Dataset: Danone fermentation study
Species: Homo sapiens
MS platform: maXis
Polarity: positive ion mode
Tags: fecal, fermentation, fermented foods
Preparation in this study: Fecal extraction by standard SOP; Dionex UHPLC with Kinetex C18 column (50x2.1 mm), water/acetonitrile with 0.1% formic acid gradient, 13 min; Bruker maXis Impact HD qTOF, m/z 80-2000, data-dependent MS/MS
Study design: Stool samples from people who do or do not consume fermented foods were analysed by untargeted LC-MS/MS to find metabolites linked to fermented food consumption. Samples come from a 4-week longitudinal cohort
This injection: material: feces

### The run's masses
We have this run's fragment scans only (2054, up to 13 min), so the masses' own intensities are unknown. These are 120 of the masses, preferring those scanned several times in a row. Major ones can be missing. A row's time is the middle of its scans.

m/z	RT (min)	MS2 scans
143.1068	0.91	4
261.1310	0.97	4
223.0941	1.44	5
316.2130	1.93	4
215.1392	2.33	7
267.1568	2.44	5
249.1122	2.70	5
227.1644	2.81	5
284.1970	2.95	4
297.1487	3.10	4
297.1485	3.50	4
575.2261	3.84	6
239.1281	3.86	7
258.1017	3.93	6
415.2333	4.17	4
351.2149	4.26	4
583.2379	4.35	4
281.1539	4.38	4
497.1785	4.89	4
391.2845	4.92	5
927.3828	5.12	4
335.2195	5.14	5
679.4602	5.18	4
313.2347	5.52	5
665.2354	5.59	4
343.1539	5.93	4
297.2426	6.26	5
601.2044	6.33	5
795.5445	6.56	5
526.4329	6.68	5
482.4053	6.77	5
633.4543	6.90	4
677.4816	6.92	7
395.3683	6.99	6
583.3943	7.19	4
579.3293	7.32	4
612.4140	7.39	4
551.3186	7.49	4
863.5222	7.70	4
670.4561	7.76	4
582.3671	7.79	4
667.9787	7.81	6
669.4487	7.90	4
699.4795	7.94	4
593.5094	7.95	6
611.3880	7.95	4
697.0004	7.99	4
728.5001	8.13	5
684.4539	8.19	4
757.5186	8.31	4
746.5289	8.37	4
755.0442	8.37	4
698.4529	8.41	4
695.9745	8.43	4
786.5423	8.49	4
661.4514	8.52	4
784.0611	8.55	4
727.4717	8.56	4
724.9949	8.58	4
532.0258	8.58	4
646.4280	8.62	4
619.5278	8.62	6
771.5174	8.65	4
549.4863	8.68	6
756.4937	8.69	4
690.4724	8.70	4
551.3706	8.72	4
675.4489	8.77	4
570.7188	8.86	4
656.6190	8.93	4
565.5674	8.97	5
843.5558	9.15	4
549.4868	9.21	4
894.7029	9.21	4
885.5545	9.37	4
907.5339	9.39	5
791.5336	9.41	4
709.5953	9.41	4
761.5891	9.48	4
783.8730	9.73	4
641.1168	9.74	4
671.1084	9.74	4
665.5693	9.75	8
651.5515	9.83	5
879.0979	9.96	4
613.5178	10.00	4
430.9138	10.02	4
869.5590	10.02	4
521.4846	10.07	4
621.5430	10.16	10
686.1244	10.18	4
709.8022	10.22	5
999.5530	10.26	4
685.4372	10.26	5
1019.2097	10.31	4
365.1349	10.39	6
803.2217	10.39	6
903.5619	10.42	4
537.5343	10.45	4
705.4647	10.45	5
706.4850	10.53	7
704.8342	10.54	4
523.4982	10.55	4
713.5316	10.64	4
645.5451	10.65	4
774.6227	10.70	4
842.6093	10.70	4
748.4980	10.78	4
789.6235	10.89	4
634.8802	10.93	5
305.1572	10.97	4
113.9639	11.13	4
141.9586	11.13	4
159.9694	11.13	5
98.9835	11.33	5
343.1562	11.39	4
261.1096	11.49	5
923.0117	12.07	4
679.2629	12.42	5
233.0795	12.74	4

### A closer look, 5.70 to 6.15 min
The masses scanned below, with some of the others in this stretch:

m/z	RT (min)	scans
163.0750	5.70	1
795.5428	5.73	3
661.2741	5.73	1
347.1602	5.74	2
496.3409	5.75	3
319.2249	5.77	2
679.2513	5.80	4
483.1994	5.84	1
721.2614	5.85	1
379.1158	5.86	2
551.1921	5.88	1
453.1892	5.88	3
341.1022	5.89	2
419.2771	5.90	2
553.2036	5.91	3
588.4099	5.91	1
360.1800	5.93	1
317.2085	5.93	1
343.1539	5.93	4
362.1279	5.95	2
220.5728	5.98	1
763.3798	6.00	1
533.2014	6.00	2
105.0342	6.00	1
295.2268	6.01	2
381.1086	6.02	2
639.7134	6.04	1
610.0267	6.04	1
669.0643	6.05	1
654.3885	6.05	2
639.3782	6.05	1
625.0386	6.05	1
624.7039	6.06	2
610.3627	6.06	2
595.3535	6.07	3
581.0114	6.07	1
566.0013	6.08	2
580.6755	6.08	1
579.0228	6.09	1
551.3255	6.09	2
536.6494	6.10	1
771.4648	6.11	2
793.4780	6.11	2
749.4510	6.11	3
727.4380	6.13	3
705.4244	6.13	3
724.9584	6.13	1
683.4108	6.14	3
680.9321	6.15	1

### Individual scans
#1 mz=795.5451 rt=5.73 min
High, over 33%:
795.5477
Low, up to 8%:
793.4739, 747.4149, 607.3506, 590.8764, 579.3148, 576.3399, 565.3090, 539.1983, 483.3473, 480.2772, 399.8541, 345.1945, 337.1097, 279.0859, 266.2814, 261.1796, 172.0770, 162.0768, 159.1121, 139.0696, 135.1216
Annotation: Best ion formula, uncertain: C39H80NaO14+. Another ion of the same compound would help confirm this.

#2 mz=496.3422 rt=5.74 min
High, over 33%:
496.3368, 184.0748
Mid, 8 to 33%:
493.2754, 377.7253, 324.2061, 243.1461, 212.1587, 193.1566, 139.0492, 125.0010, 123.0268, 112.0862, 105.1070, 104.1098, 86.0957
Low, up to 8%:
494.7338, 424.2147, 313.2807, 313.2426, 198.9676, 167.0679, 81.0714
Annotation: Best ion formula, uncertain: C24H51NO7P+. (p = 0.69)

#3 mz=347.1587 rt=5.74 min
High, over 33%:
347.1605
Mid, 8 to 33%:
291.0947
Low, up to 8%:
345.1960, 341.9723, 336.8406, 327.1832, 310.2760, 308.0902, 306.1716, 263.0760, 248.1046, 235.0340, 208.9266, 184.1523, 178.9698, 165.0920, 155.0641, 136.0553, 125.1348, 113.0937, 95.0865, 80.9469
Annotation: Best ion formula, uncertain: C14H29NaO6P+. A better scan would help confirm this.

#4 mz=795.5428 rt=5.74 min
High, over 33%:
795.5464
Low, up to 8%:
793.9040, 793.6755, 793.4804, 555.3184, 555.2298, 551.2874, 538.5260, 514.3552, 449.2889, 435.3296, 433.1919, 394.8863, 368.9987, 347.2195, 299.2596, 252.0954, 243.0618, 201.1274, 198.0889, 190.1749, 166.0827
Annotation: Composition C39H80NaO14+; not identified further. Another ion of the same compound would help confirm this.

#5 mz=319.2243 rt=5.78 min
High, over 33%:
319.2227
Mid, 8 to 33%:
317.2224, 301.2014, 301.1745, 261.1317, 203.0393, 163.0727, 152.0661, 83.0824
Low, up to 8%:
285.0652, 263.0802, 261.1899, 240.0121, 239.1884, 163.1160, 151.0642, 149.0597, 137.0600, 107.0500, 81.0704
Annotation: Best ion formula, uncertain: C18H32NaO3+. A better scan would help confirm this.

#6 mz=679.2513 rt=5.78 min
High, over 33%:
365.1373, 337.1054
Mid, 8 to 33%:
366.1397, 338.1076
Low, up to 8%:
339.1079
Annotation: Best ion formula, uncertain: C38H40NaO10+. Another ion of the same compound would help confirm this. (p = 0.56)

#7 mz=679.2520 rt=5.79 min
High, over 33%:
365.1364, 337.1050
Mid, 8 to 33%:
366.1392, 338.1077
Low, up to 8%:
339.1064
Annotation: Best ion formula, uncertain: C38H40NaO10+. Another ion of the same compound would help confirm this. (p = 0.60)

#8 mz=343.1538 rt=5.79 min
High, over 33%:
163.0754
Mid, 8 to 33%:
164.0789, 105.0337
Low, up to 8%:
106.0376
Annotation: Likely Di(propylene glycol) dibenzoate, CC(COCC(C)OC(=O)c1ccccc1)OC(=O)c1ccccc1 or a close isomer (C20H22O5, [M+H]+). (p = 0.84).
Chance of each structure for C20H22O5 [M+H]+: Di(propylene glycol) dibenzoate, CC(COCC(C)OC(=O)c1ccccc1)OC(=O)c1ccccc1, p=34%; 2-(2-benzoyloxypropoxy)propyl benzoate, CC(COC(=O)c1ccccc1)OCC(C)OC(=O)c1ccccc1, p=11%; 3-(3-benzoyloxypropoxy)propyl benzoate, O=C(OCCCOCCCOC(=O)c1ccccc1)c1ccccc1, p=10%; 2-(1-benzoyloxypropan-2-yloxy)propyl benzoate, CC(COC(=O)c1ccccc1)OC(C)COC(=O)c1ccccc1, p=9%; something else, p=36%

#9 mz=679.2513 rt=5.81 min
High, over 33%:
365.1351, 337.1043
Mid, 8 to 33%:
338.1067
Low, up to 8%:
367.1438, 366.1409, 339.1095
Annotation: Best ion formula, uncertain: C38H40NaO10+. Another ion of the same compound would help confirm this. (p = 0.60)

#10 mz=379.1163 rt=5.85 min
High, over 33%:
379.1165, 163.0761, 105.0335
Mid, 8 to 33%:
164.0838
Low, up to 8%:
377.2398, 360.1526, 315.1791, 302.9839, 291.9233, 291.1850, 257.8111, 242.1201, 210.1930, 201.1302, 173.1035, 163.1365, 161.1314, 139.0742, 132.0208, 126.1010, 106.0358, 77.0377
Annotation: Best ion formula, uncertain: C20H20NaO6+. A better scan would help confirm this. (p = 0.81)

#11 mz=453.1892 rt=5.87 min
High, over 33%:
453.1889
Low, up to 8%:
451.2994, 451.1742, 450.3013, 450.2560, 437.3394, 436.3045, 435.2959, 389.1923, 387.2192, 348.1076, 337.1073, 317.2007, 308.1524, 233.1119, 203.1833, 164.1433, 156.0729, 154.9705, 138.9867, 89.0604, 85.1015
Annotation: Best ion formula, uncertain: C24H30NaO7+. A better scan would help confirm this.

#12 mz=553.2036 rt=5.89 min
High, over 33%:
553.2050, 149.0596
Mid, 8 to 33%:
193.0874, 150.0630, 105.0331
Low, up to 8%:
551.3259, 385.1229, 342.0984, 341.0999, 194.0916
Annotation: [M+Na]+ of C28H34O10; best candidate, uncertain: bis[2-(2-benzoyloxyethoxy)ethyl] hexanedioate, O=C(CCCCC(=O)OCCOCCOC(=O)c1ccccc1)OCCOCCOC(=O)c1ccccc1. (p = 0.51).
Chance of each structure for C28H34O10 [M+Na]+: bis[2-(2-benzoyloxyethoxy)ethyl] hexanedioate, O=C(CCCCC(=O)OCCOCCOC(=O)c1ccccc1)OCCOCCOC(=O)c1ccccc1, p=51%; something else, p=49%

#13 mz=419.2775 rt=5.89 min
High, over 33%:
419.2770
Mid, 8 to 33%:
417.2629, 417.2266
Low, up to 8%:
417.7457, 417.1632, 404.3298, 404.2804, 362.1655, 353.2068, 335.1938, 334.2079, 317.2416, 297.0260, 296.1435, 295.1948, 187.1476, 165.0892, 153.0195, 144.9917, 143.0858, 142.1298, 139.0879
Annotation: Best ion formula, uncertain: C25H39O5+. A better scan would help confirm this.

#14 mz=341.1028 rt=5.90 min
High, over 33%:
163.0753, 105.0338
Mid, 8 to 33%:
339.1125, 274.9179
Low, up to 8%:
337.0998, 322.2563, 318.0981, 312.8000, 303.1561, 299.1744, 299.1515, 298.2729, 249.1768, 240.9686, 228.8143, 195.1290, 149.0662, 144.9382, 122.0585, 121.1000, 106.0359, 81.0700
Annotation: Best ion formula, uncertain: C19H17O6+. A better scan would help confirm this. (p = 0.84)

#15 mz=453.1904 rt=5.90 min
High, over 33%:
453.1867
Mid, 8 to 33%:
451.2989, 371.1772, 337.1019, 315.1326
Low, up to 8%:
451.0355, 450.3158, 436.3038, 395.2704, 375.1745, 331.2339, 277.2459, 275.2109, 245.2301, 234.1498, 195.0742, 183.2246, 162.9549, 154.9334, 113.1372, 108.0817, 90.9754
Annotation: Best ion formula, uncertain: C24H30NaO7+. A better scan would help confirm this.

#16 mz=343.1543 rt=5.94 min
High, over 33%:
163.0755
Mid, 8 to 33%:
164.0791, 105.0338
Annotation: Likely Di(propylene glycol) dibenzoate, CC(COCC(C)OC(=O)c1ccccc1)OC(=O)c1ccccc1 or a close isomer (C20H22O5, [M+H]+). (p = 0.84).
Chance of each structure for C20H22O5 [M+H]+: Di(propylene glycol) dibenzoate, CC(COCC(C)OC(=O)c1ccccc1)OC(=O)c1ccccc1, p=34%; 2-(2-benzoyloxypropoxy)propyl benzoate, CC(COC(=O)c1ccccc1)OCC(C)OC(=O)c1ccccc1, p=11%; 3-(3-benzoyloxypropoxy)propyl benzoate, O=C(OCCCOCCCOC(=O)c1ccccc1)c1ccccc1, p=10%; 2-(1-benzoyloxypropan-2-yloxy)propyl benzoate, CC(COC(=O)c1ccccc1)OC(C)COC(=O)c1ccccc1, p=9%; something else, p=36%

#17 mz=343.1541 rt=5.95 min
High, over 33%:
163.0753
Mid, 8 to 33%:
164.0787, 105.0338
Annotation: Likely Di(propylene glycol) dibenzoate, CC(COCC(C)OC(=O)c1ccccc1)OC(=O)c1ccccc1 or a close isomer (C20H22O5, [M+H]+). (p = 0.84).
Chance of each structure for C20H22O5 [M+H]+: Di(propylene glycol) dibenzoate, CC(COCC(C)OC(=O)c1ccccc1)OC(=O)c1ccccc1, p=34%; 2-(2-benzoyloxypropoxy)propyl benzoate, CC(COC(=O)c1ccccc1)OCC(C)OC(=O)c1ccccc1, p=11%; 3-(3-benzoyloxypropoxy)propyl benzoate, O=C(OCCCOCCCOC(=O)c1ccccc1)c1ccccc1, p=10%; 2-(1-benzoyloxypropan-2-yloxy)propyl benzoate, CC(COC(=O)c1ccccc1)OC(C)COC(=O)c1ccccc1, p=9%; something else, p=36%

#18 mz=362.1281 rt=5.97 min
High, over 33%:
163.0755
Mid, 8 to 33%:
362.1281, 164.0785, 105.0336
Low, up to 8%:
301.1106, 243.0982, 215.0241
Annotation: Best ion formula, uncertain: C22H21NO2P+. Possibly formed in the source.

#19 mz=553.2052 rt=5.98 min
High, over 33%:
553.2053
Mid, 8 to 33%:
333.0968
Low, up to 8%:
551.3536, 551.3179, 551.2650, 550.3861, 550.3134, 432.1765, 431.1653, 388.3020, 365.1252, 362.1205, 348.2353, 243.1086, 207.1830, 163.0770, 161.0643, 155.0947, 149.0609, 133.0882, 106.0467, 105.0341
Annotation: Best ion formula, uncertain: C28H34NaO10+. A better scan would help confirm this.

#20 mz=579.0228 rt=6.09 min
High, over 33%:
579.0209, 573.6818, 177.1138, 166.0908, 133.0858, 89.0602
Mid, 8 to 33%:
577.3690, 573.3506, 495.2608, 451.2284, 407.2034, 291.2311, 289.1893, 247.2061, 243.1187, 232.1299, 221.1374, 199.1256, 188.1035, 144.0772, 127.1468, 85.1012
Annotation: Small ions: 89.0602 C4H9O2+, 85.1012 C6H13+.

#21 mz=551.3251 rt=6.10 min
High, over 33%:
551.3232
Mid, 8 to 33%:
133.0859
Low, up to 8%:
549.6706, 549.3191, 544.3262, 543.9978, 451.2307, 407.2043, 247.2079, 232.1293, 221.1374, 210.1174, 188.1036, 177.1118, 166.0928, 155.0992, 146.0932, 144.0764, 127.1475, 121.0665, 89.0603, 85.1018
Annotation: Small ions: 144.0764 C5H10N3O2+, 133.0859 C6H13O3+, 127.1475 C9H19+, 89.0603 C4H9O2+, 85.1018 C6H13+.

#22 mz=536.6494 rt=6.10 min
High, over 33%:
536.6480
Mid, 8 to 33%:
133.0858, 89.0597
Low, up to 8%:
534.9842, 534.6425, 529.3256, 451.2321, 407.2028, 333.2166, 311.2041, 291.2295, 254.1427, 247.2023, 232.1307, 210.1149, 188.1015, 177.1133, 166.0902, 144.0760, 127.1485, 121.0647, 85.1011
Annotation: Small ions: 144.0760 C5H10N3O2+, 133.0858 C6H13O3+, 127.1485 C9H19+, 89.0597 C4H9O2+, 85.1011 C6H13+.

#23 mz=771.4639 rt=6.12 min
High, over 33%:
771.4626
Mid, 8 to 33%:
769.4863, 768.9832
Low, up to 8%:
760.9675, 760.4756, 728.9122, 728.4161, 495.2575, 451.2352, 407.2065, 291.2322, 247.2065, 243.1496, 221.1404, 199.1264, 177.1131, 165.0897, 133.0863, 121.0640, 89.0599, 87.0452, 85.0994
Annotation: Small ions: 133.0863 C6H13O3+, 89.0599 C4H9O2+.

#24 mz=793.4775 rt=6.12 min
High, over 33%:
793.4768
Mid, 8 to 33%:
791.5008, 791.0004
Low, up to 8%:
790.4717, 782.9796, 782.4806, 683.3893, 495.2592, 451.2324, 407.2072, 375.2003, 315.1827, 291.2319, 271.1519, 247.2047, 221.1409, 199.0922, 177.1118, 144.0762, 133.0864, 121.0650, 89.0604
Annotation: Small ions: 144.0762 C5H10N3O2+, 133.0864 C6H13O3+, 121.0650 C8H9O+, 89.0604 C4H9O2+.

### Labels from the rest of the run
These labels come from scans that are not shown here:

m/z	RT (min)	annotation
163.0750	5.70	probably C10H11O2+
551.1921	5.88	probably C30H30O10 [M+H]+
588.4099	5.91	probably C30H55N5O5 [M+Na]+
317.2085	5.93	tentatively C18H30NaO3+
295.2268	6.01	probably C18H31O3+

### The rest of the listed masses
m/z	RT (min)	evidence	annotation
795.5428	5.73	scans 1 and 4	tentatively C39H80NaO14+
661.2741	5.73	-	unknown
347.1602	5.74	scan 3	tentatively C14H29NaO6P+
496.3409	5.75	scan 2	tentatively C24H51NO7P+
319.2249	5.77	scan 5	tentatively C18H32NaO3+
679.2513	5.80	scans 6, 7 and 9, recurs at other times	tentatively C38H40NaO10+ (perhaps background, or a peak's tail)
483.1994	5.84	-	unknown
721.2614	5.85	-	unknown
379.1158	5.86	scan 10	tentatively C20H20NaO6+
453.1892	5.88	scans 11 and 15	tentatively C24H30NaO7+
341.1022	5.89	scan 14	tentatively C19H17O6+
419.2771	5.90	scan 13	tentatively C25H39O5+
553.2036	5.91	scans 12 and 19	tentatively bis[2-(2-benzoyloxyethoxy)ethyl] hexanedioate, C28H34O10 [M+Na]+, usually a lab contaminant
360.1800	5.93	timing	probably [M+NH4]+ of the molecule that gives 343.1539 (likely Di(propylene glycol) dibenzoate or an isomer), usually a lab contaminant
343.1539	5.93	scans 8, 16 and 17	likely Di(propylene glycol) dibenzoate or an isomer, C20H22O5 [M+H]+, usually a lab contaminant
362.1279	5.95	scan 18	tentatively C22H21NO2P+
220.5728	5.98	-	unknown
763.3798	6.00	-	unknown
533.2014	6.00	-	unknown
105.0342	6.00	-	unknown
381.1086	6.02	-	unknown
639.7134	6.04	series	probably an ethoxylated polymer, in a series with steps of C2H4O
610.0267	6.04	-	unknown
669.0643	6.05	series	probably an ethoxylated polymer, in a series with steps of C2H4O
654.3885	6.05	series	probably an ethoxylated polymer, in a series with steps of C2H4O
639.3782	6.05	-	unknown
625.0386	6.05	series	probably an ethoxylated polymer, in a series with steps of C2H4O
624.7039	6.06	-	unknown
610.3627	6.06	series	probably an ethoxylated polymer, in a series with steps of C2H4O
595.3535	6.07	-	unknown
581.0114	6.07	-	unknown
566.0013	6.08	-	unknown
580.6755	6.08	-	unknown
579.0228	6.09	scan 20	unknown
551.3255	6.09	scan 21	unknown
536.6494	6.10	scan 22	unknown
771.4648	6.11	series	probably an ethoxylated polymer, in a series with steps of C2H4O
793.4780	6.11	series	probably an ethoxylated polymer, in a series with steps of C2H4O
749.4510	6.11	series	probably an ethoxylated polymer, in a series with steps of C2H4O
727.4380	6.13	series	probably an ethoxylated polymer, in a series with steps of C2H4O
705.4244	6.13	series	probably an ethoxylated polymer, in a series with steps of C2H4O
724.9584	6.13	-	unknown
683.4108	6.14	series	probably an ethoxylated polymer, in a series with steps of C2H4O
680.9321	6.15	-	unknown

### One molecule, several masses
- At 5.93 min, 2 masses probably come from one molecule, likely Di(propylene glycol) dibenzoate or an isomer (C20H22O5), usually a lab contaminant: 343.1539 [M+H]+ and 360.1800 [M+NH4]+.